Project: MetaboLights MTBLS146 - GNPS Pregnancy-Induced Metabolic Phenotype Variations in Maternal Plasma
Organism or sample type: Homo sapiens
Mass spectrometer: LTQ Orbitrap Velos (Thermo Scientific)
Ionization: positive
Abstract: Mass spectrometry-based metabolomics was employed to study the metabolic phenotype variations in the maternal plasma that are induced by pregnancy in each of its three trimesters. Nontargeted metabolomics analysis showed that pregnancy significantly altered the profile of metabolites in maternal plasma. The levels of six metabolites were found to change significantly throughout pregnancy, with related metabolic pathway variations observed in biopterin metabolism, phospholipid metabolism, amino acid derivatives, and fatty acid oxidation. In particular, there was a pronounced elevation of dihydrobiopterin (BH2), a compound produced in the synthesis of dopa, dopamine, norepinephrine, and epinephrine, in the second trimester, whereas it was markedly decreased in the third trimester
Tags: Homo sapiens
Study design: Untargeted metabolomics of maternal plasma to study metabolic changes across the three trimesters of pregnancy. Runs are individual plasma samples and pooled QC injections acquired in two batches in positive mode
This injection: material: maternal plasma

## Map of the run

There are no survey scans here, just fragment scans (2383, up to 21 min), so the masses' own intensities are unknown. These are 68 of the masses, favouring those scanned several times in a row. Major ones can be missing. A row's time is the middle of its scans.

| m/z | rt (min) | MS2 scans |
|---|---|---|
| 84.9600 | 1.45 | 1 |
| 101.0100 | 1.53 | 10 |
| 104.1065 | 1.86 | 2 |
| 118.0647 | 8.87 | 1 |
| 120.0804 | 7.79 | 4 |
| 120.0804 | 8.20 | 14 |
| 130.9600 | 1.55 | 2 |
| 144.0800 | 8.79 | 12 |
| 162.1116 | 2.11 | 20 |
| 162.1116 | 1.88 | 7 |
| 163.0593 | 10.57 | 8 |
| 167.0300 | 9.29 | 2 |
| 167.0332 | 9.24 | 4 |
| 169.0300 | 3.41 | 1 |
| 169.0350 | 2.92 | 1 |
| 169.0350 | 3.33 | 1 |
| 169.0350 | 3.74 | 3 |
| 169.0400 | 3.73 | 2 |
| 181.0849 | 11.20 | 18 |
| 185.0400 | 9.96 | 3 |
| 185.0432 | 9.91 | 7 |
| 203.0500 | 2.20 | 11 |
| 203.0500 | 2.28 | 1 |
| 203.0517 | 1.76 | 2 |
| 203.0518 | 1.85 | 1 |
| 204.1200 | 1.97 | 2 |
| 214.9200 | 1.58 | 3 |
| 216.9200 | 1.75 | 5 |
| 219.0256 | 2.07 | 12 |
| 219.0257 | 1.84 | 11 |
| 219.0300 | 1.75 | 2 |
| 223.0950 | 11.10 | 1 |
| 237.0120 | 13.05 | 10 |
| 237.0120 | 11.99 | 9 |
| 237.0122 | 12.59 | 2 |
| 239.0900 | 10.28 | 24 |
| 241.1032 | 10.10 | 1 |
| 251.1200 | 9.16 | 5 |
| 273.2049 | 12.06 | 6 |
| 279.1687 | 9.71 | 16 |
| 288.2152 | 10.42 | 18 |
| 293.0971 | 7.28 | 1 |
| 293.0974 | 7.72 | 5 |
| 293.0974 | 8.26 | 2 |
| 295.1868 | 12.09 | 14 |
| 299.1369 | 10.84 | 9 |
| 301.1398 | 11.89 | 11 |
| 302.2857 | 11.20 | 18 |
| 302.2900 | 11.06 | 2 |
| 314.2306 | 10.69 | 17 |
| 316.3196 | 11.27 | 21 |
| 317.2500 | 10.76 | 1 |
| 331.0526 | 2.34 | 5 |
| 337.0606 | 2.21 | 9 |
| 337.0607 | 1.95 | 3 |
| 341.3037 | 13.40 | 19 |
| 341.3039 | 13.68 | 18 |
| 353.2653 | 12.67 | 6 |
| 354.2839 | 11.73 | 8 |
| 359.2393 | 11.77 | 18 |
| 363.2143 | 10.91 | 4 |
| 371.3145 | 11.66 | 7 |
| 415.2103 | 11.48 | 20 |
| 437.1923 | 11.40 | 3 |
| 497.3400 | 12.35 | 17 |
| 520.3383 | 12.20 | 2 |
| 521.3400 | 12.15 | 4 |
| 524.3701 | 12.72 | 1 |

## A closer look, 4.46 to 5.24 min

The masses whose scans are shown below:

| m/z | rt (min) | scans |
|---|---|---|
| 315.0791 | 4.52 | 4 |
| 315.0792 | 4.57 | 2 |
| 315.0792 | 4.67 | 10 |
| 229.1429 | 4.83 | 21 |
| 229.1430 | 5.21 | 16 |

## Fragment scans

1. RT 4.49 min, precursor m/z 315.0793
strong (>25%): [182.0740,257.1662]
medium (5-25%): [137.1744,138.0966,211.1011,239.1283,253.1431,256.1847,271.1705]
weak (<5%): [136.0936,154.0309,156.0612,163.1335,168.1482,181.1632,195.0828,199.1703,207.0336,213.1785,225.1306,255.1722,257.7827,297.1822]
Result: Tentative composition C10H16N2NaO8+. This scan alone may not settle the call. Much of the strong signal is not assigned to this ion.

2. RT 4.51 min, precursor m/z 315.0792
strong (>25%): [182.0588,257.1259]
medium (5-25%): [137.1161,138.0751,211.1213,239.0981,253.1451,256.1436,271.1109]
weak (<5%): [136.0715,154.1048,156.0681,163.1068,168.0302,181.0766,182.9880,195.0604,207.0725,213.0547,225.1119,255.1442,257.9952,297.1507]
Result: Tentative composition C10H16N2NaO8+. This scan alone may not settle the call. Much of the strong signal is not assigned to this ion.

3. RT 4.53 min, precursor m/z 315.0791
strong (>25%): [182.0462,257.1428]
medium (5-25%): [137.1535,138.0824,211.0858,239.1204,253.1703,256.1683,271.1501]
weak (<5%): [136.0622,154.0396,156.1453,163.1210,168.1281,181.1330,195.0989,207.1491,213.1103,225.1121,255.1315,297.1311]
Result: The ion is C10H16N2NaO8+. This scan alone may not settle the call. Much of the strong signal is not assigned to this ion.

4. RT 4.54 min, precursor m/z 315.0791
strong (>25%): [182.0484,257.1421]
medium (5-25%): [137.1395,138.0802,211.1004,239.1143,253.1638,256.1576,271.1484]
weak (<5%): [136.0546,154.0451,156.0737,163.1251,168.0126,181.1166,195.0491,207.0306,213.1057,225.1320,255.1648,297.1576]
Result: Tentative composition C10H16N2NaO8+. This scan alone may not settle the call. Much of the strong signal is not assigned to this ion.

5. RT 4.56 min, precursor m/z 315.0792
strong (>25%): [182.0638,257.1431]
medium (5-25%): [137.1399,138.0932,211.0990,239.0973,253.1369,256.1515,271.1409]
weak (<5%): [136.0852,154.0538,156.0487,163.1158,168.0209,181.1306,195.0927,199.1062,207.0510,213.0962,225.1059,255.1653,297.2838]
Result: Tentative composition C10H16N2NaO8+. This scan alone may not settle the call. Much of the strong signal is not assigned to this ion.

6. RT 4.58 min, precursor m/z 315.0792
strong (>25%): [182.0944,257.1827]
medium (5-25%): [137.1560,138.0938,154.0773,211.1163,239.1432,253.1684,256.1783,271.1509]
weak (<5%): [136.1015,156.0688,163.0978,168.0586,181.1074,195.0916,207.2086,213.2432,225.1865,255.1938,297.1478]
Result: Tentative composition C10H16N2NaO8+. This scan alone may not settle the call. Much of the strong signal is not assigned to this ion.

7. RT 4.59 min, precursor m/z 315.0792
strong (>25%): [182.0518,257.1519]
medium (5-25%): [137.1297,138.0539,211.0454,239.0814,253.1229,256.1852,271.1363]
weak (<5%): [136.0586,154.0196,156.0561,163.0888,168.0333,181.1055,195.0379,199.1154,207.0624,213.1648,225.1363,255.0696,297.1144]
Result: Tentative composition C10H16N2NaO8+. This scan alone may not settle the call. Much of the strong signal is not assigned to this ion.

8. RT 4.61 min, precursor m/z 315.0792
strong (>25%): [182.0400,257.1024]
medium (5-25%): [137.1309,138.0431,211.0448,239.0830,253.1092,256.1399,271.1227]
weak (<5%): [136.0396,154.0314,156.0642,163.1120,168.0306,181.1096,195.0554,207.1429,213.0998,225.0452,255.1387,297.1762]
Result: Tentative composition C10H16N2NaO8+. This scan alone may not settle the call. Much of the strong signal is not assigned to this ion.

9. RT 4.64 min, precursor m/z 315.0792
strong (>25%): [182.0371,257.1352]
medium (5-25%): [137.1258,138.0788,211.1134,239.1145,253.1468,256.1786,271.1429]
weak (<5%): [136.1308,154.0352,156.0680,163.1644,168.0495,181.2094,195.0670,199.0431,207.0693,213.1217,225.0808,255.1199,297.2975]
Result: Tentative composition C10H16N2NaO8+. This scan alone may not settle the call. Much of the strong signal is not assigned to this ion.

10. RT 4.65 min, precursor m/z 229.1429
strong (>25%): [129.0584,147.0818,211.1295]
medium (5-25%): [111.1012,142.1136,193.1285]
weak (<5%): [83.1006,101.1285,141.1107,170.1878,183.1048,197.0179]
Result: Ion C12H21O4+, likely [M+H]+ of C12H20O4; structure open.

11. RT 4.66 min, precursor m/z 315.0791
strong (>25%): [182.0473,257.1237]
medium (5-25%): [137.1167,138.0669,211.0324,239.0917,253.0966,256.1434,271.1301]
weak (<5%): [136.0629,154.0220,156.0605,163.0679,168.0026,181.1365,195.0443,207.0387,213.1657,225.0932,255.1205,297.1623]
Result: Tentative composition C10H16N2NaO8+. This scan alone may not settle the call. Much of the strong signal is not assigned to this ion.

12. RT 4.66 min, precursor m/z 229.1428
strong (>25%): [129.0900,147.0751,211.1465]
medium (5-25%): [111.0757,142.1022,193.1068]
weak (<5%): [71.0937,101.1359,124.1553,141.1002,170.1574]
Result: Tentative composition C12H21O4+. This scan alone may not settle the call. Much of the strong signal is not assigned to this ion.

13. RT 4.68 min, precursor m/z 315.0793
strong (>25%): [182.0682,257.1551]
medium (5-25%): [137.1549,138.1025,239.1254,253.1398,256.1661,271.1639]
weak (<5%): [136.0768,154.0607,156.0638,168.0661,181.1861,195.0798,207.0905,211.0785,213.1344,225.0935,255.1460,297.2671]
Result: Tentative composition C10H16N2NaO8+. This scan alone may not settle the call. Much of the strong signal is not assigned to this ion.

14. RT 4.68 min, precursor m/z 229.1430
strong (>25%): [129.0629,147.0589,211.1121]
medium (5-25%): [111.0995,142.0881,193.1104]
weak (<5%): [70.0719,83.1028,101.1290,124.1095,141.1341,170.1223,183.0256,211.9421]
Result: Tentative composition C12H21O4+. This scan alone may not settle the call. Much of the strong signal is not assigned to this ion.

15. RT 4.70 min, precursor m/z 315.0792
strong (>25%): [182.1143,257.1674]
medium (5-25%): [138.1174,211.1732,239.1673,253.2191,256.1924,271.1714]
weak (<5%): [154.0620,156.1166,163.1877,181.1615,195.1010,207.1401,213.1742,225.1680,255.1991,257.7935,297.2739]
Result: Tentative composition C10H16N2NaO8+. This scan alone may not settle the call. Much of the strong signal is not assigned to this ion.

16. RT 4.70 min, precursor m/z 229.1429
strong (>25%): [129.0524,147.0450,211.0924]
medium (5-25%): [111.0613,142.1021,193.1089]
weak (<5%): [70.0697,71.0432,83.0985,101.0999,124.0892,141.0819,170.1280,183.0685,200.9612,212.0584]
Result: Tentative composition C12H21O4+. This scan alone may not settle the call. Much of the strong signal is not assigned to this ion.

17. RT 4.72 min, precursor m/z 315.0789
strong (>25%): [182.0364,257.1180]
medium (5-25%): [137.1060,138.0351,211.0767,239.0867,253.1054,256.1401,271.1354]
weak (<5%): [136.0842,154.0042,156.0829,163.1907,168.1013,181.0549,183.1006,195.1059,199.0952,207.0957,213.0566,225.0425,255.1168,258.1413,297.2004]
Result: Tentative composition C10H16N2NaO8+. This scan alone may not settle the call. Much of the strong signal is not assigned to this ion.

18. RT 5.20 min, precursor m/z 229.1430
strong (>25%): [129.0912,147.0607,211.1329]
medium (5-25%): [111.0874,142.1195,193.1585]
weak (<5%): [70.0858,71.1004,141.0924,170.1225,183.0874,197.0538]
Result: Tentative composition C12H21O4+. This scan alone may not settle the call. (p = 0.89).
Peak assignments: 129.0912 = C7H13O2+ | 141.0924 = C8H13O2+ (loss of C4H8O2) | 211.1329 = C12H19O3+ (loss of H2O)

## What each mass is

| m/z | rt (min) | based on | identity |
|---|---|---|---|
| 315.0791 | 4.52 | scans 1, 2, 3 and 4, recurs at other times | tentatively C10H16N2NaO8+ (the spectrum may be mixed) (perhaps background, or a peak's tail) |
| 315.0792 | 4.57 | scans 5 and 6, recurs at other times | tentatively C10H16N2NaO8+ (the spectrum may be mixed) (perhaps background, or a peak's tail) |
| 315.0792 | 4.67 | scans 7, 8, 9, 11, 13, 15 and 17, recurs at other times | tentatively C10H16N2NaO8+ (the spectrum may be mixed) (perhaps background, or a peak's tail) |
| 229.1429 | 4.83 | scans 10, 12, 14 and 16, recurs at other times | probably C12H20O4 [M+H]+ (perhaps background, or a peak's tail) |
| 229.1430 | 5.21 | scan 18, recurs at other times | tentatively C12H21O4+ (perhaps background, or a peak's tail) |